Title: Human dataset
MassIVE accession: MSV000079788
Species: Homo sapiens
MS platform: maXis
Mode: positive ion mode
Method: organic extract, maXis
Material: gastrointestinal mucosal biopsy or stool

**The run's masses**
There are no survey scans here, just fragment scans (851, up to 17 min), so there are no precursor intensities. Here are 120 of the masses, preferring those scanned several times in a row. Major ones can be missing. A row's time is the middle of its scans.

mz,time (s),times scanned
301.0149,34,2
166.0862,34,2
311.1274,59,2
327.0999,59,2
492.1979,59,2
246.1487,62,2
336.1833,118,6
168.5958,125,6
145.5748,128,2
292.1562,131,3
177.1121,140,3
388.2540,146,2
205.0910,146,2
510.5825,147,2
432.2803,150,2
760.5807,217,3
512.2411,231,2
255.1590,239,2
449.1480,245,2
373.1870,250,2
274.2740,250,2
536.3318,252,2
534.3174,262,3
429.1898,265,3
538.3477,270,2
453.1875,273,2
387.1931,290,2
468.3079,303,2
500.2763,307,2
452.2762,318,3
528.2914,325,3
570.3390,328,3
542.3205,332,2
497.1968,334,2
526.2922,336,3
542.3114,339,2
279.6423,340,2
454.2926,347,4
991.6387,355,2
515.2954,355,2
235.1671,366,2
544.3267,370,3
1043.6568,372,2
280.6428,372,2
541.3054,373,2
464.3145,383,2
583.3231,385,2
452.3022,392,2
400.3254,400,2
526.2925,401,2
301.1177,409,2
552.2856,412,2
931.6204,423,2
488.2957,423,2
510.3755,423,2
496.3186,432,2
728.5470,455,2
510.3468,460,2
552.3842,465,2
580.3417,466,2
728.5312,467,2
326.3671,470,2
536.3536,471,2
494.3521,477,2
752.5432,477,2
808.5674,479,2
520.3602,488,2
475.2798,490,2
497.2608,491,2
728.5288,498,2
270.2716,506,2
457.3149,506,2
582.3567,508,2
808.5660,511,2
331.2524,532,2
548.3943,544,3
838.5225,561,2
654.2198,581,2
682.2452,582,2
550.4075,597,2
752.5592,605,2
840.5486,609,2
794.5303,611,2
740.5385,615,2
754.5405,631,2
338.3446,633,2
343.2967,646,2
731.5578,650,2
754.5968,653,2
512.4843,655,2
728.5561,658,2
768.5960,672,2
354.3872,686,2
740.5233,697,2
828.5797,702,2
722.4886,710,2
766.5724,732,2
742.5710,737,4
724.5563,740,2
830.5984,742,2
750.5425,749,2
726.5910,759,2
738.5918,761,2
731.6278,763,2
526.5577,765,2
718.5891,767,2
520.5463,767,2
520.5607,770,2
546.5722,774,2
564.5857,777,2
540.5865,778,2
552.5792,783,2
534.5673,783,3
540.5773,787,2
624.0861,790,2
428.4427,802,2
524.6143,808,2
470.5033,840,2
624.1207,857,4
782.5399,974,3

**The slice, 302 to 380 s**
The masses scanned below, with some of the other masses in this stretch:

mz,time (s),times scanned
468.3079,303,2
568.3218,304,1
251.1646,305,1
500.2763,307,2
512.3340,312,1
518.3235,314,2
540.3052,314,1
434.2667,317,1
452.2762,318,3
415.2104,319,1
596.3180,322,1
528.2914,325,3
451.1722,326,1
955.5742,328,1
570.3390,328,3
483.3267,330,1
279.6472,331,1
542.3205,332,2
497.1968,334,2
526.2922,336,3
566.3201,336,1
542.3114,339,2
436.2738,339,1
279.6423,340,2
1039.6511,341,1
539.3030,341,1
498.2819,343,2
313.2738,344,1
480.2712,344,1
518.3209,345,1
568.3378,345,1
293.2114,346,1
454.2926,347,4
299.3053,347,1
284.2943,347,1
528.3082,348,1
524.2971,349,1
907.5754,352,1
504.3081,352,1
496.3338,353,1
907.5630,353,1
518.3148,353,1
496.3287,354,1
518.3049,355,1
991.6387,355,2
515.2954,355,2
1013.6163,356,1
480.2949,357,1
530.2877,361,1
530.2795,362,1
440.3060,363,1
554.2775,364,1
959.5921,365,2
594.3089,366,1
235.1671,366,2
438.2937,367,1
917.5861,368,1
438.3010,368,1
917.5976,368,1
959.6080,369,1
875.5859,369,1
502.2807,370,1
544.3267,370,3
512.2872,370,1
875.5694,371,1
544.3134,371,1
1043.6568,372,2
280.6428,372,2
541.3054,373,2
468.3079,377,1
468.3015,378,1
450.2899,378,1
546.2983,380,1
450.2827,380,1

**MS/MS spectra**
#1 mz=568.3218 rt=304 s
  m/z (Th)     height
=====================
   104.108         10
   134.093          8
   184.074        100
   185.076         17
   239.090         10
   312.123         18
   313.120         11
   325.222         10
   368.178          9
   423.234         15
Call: Small ions: 104.108 C5H14NO+. Formula: undetermined. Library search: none.

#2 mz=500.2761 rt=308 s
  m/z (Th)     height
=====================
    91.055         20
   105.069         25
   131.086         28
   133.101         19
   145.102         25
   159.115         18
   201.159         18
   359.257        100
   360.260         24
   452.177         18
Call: Ion formula C25H43NO7P+; adduct and structure open. (p = 1.00). Likely class: Glycerophospholipids.
Fragment ions:
  359.257 C23H35O3+
  145.102 C11H13+
  133.101 C10H13+
  131.086 C10H11+
  105.069 C8H9+
  91.055 C7H7+

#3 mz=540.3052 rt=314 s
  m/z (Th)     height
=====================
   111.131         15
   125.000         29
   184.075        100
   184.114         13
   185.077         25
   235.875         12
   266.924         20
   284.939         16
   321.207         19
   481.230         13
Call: Ion formula C26H48NNaO7P+; adduct and structure open. (p = 0.97). Likely class: Glycerophospholipids. This ion alone may not settle the call.
Fragment ions:
  481.230 C23H39NaO7P+
  321.207 C19H29O4+

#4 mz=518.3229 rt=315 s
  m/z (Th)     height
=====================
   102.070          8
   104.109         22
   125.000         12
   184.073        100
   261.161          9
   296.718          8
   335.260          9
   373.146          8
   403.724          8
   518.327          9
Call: Tentatively the lipid LPC 18:3 (C26H48NO7P, [M+H]+). (p = 0.59).
Fragment ions:
  518.327 precursor
  261.161 C13H26O3P+
  125.000 C2H6O4P+

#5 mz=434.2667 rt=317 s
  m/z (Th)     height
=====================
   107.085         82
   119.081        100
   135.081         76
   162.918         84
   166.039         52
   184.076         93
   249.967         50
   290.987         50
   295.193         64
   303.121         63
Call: Ion formula probably C21H41NO6P+. This ion alone may not settle the call. Some main peaks are unassigned, so the spectrum may be mixed.

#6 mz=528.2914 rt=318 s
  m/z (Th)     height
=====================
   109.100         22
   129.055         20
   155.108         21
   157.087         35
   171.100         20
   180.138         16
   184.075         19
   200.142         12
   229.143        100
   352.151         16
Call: Small ions: 155.108 C9H15O2+. Formula: undetermined. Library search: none.

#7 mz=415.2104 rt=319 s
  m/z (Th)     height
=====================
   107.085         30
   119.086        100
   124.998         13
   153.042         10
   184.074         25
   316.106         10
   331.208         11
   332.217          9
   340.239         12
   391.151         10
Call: Ion formula probably C24H31O6+. (p = 0.86).
Candidates for C24H30O6 [M+H]+, with the chance of each:
  Dimethyldibenzylidene sorbitol, Cc1ccc(C2OC3COC(c4ccc(C)c(C)c4)OC3C(C(O)CO)O2)cc1C (0.15)
  CCc1ccc(C2OC3COC(c4ccc(CC)cc4)OC3C(C(O)CO)O2)cc1 (0.07)
  not listed (0.78)
Fragment ions:
  119.086 C9H11+
  107.085 C8H11+

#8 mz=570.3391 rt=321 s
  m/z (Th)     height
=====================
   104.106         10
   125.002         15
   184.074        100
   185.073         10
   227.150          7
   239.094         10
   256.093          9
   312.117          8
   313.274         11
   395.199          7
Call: Small ions: 104.106 C5H14NO+. Formula: undetermined. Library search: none.

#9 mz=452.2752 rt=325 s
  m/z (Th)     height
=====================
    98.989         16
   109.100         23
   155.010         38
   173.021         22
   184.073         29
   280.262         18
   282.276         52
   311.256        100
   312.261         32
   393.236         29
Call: Ion formula probably C21H43NO7P+. (p = 0.74). Likely class: Glycerophospholipids.
Fragment ions:
  393.236 C19H38O6P+
  311.256 C19H35O3+
  280.262 C18H34NO+
  173.021 C3H10O6P+
  155.010 C3H8O5P+
  109.100 C8H13+

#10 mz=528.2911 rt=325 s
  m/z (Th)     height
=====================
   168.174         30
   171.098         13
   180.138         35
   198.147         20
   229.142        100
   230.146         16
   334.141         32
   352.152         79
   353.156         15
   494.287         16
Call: Ion formula probably C23H47NO10P+. (p = 0.65).
Fragment ions:
  352.152 C14H27NO7P+
  229.142 C12H21O4+
  198.147 C11H20NO2+
  180.138 C11H18NO+
  168.174 C11H22N+

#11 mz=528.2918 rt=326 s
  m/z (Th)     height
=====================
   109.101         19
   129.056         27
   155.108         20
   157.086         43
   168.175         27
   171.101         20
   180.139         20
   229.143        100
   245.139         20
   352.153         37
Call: Ion formula probably C23H47NO10P+. (p = 0.65).
Fragment ions:
  352.153 C14H27NO7P+
  245.139 C12H21O5+
  229.143 C12H21O4+
  180.139 C11H18NO+
  171.101 C9H15O3+
  168.175 C11H22N+
  157.086 C8H13O3+
  155.108 C9H15O2+
  129.056 C6H9O3+
  109.101 C8H13+

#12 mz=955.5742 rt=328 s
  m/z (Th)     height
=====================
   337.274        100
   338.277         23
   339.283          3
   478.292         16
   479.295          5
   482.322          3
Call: Ion formula probably C46H89N2O14P2+. (p = 0.87) Likely class: Glycerophospholipids.

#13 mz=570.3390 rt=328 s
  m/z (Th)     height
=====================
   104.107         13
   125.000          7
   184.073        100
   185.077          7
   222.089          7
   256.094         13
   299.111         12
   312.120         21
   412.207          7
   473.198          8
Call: Small ions: 104.107 C5H14NO+. Formula candidates: C31H49NNaO7+, score 0.09. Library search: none.

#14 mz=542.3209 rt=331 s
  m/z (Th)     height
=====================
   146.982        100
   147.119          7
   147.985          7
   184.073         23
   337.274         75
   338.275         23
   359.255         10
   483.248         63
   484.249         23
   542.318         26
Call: Likely formula C26H50NO7P ([M+Na]+, ion C26H50NNaO7P+). (p = 0.96). Likely class: Glycerophospholipids.
Fragment ions:
  542.318 precursor
  483.248 C23H41NaO7P+
  146.982 C2H5NaO4P+

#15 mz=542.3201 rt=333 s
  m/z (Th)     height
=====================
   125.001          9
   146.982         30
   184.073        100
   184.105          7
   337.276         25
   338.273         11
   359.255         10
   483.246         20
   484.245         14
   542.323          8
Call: Ion formula probably C26H50NNaO7P+. (p = 0.87). Likely class: Glycerophospholipids.
Fragment ions:
  542.323 precursor
  484.245 C22H40NNaO7P+
  483.246 C23H41NaO7P+
  146.982 C2H5NaO4P+

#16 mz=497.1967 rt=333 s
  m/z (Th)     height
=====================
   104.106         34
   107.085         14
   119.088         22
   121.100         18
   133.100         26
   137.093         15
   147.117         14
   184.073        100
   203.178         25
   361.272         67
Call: Small ions: 147.117 C11H15+, 104.106 C5H14NO+. Formula: undetermined. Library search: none.

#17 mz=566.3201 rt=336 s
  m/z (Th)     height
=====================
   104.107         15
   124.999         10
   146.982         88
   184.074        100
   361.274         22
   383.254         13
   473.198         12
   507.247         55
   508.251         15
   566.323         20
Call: Ion formula C28H50NNaO7P+; adduct and structure open. (p = 1.00). Likely class: Glycerophospholipids.
Fragment ions:
  566.323 precursor
  507.247 C25H41NaO7P+
  146.982 C2H5NaO4P+
  104.107 C5H14NO+

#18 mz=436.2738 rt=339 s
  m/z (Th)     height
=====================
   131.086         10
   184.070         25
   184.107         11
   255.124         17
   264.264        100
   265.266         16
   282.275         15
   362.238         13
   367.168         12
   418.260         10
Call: Small ions: 131.086 C10H11+. Formula: undetermined. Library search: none.

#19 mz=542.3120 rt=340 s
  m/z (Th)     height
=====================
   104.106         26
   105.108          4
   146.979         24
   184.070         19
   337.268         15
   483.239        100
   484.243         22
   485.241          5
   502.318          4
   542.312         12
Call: Neutral losses: C3H9N to 483.239. Small ions: 104.106 C5H14NO+. Formula: undetermined. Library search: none.

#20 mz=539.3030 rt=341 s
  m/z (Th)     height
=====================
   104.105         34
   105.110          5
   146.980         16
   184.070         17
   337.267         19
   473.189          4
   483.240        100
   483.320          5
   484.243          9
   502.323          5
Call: Ion formula probably C24H48N2O9P+. This ion alone may not settle the call. Some main peaks are unassigned, so the spectrum may be mixed.

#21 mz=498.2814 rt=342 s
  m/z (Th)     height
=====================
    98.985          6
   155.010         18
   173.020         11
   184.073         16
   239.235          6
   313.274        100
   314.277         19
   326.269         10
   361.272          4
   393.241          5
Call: Probably LPS 16:0, C22H44NO9P, as [M+H]+. (p = 0.75).
Fragment ions:
  393.241 C19H38O6P+
  326.269 C19H36NO3+
  313.274 C19H37O3+
  239.235 C16H31O+
  173.020 C3H10O6P+
  155.010 C3H8O5P+
  98.985 H4O4P+

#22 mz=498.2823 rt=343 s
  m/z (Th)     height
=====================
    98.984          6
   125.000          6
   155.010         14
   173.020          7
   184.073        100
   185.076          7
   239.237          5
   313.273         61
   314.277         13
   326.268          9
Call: Tentatively the lipid LPS 16:0 (C22H44NO9P, [M+H]+). (p = 0.57).
Fragment ions:
  326.268 C19H36NO3+
  313.273 C19H37O3+
  239.237 C16H31O+
  173.020 C3H10O6P+
  155.010 C3H8O5P+
  125.000 C2H6O4P+
  98.984 H4O4P+

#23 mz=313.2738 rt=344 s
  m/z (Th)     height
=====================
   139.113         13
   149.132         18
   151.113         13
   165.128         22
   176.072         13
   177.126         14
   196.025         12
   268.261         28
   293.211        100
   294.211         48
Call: Ion formula probably C19H37O3+. Possibly formed in the source. Some main peaks are unassigned, so the spectrum may be mixed.

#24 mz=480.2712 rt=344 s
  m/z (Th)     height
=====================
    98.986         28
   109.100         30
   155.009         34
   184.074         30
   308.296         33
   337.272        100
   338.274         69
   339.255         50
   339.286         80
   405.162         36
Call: Ion formula probably C22H43NO8P+. A better scan would help confirm this. (p = 0.78).
Fragment ions:
  339.255 C20H35O4+
  337.272 C21H37O3+
  308.296 C20H38NO+
  109.100 C8H13+

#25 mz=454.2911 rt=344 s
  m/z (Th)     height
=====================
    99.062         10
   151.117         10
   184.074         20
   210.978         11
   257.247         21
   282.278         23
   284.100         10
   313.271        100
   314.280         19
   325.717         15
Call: Ion formula probably C21H45NO7P+. (p = 0.89). Likely class: Glycerophospholipids.
Fragment ions:
  313.271 C19H37O3+
  282.278 C18H36NO+
  257.247 C16H33O2+

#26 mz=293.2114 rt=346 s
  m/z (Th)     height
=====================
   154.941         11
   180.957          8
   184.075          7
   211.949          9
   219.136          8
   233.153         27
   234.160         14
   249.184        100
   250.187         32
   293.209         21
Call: Ion formula probably C18H29O3+. (p = 0.80).
Fragment ions:
  293.209 precursor
  249.184 C16H25O2+
  233.153 C15H21O2+
  219.136 C14H19O2+

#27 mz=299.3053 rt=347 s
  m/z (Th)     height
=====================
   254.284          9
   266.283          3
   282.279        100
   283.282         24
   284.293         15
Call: [M+H]+ of C18H38N2O; a weak lead is N-(2-aminoethyl)hexadecanamide, CCCCCCCCCCCCCCCC(=O)NCCN or something close to it. (p = 0.57).
Fragment ions:
  282.279 C18H36NO+
  254.284 C17H36N+

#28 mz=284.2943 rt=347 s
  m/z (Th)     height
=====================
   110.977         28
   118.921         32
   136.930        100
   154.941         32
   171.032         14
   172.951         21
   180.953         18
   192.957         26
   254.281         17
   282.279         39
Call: Ion formula probably C18H38NO+. Some main peaks are unassigned, so the spectrum may be mixed.

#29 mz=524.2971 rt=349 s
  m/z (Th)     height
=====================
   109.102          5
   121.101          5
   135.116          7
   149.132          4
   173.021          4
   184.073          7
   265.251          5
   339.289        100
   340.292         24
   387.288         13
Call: Tentatively the lipid LPS 18:1 (C24H46NO9P, [M+H]+). (p = 0.64).
Fragment ions:
  339.289 C21H39O3+
  265.251 C18H33O+
  173.021 C3H10O6P+
  135.116 C10H15+
  121.101 C9H13+
  109.102 C8H13+

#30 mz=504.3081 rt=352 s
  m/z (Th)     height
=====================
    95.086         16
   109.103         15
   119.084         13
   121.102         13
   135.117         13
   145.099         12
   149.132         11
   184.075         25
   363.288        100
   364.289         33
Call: Ion formula C25H47NO7P+; adduct and structure open. (p = 0.95). Likely class: Glycerophospholipids.
Fragment ions:
  363.288 C23H39O3+
  149.132 C11H17+
  135.117 C10H15+
  121.102 C9H13+
  119.084 C9H11+
  95.086 C7H11+

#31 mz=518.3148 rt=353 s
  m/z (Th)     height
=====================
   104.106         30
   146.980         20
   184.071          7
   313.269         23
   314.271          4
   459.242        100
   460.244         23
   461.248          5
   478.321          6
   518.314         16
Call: Neutral losses: C3H9N to 459.242. Small ions: 104.106 C5H14NO+. Formula: undetermined. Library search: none.

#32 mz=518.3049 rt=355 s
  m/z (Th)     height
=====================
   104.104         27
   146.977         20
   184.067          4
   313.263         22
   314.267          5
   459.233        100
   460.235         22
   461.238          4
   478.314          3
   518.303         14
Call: Ion formula probably C26H46NO7S+. The selected precursor is its M+2 isotope peak.

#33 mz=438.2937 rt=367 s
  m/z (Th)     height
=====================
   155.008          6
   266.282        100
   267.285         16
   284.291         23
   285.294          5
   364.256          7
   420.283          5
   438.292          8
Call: LPE O-16:1, C21H44NO6P, [M+H]+ (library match).
Fragment ions:
  266.282 C18H36N+

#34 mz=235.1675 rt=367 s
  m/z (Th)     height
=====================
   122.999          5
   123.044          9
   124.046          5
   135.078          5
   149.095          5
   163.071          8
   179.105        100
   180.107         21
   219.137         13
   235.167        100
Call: Neutral losses: C4H8 to 179.105. Formula candidates: C15H23O2+, score 0.38. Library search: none.

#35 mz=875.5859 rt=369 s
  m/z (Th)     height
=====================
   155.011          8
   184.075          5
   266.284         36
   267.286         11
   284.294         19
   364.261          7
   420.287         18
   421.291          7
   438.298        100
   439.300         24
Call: Elutes with scan 33, and together they fit one molecule, C21H44NO6P, as [M+H]+ there and [2M+H]+ here. So this ion is probably C42H89N2O12P2+.
Fragment ions:
  284.294 C18H38NO+
  266.284 C18H36N+
  155.011 C3H8O5P+

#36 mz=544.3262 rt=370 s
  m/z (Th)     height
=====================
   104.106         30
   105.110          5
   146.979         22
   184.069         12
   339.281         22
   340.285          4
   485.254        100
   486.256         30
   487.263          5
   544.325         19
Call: Neutral losses: C3H9N to 485.254. Small ions: 104.106 C5H14NO+. Formula: undetermined. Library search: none.

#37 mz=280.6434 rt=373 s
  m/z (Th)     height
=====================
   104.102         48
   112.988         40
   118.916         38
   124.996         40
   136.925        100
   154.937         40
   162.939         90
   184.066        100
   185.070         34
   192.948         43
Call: Likely inorganic or metal-containing ion. (p = 0.80)

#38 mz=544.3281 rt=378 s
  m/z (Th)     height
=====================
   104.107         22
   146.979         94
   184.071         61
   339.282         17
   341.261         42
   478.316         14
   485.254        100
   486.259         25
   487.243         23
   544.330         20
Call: Neutral losses: C3H9N to 485.254. Small ions: 104.107 C5H14NO+. Formula: undetermined. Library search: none.

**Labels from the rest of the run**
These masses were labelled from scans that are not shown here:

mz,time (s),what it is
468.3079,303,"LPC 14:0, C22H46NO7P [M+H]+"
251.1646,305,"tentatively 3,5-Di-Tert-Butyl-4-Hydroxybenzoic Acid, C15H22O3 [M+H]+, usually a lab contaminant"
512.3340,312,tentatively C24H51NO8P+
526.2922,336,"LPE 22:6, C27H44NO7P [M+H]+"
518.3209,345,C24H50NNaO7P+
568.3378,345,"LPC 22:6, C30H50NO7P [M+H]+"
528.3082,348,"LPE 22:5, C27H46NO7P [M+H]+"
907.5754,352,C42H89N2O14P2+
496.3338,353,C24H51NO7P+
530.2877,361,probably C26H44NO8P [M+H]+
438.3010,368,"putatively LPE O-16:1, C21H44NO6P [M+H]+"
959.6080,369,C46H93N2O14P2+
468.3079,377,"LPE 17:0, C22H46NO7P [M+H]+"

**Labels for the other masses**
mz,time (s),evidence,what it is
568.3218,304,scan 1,no label
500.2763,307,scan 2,C25H43NO7P+
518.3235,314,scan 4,"tentatively LPC 18:3, C26H48NO7P [M+H]+"
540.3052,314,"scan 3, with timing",probably [M+Na]+ of the molecule that gives 518.3235 (tentatively LPC 18:3)
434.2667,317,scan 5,tentatively C21H41NO6P+ (the spectrum may be mixed)
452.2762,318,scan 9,tentatively C21H43NO7P+
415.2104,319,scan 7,tentatively C24H31O6+
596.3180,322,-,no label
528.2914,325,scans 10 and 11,tentatively C23H47NO10P+
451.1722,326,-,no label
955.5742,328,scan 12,tentatively C46H89N2O14P2+
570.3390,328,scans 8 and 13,no label
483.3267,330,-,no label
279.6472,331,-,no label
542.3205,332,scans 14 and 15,probably C26H50NO7P [M+Na]+
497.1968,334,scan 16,no label
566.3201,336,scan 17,C28H50NNaO7P+
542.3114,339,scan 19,no label
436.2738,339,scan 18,no label
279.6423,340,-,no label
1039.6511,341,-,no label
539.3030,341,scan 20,tentatively C24H48N2O9P+ (the spectrum may be mixed)
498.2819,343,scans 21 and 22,"likely LPS 16:0, C22H44NO9P [M+H]+"
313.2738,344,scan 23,tentatively C19H37O3+ (the spectrum may be mixed)
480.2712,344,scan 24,tentatively C22H43NO8P+
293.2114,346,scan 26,tentatively C18H29O3+
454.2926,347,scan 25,tentatively C21H45NO7P+
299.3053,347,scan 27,"tentatively N-(2-aminoethyl)hexadecanamide or an isomer, C18H38N2O [M+H]+, usually a lab contaminant"
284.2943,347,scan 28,tentatively C18H38NO+ (the spectrum may be mixed)
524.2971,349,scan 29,"tentatively LPS 18:1, C24H46NO9P [M+H]+"
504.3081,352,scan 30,C25H47NO7P+
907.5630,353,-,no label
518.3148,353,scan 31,no label
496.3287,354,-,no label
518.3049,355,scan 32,perhaps an isotope peak of C26H46NO7S+
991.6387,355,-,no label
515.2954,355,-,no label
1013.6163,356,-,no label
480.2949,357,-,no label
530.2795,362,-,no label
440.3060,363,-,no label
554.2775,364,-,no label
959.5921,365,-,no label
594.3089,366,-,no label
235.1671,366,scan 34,no label
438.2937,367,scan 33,"putatively LPE O-16:1, C21H44NO6P [M+H]+"
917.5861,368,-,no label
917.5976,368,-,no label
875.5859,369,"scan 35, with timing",probably [2M+H]+ of the molecule that gives 438.2937 (putatively LPE O-16:1)
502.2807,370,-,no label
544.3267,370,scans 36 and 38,no label
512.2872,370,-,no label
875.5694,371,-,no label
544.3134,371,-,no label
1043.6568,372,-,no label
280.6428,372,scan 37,probably an inorganic or metal-containing ion
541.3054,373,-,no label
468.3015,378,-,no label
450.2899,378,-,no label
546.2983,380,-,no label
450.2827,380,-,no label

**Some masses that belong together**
- At 314 s, 2 masses probably come from one molecule, tentatively LPC 18:3 (C26H48NO7P): 518.3235 [M+H]+ and 540.3052 [M+Na]+.
- At 367 s, 2 masses probably come from one molecule, putatively LPE O-16:1 (C21H44NO6P): 438.2937 [M+H]+ and 875.5859 [2M+H]+.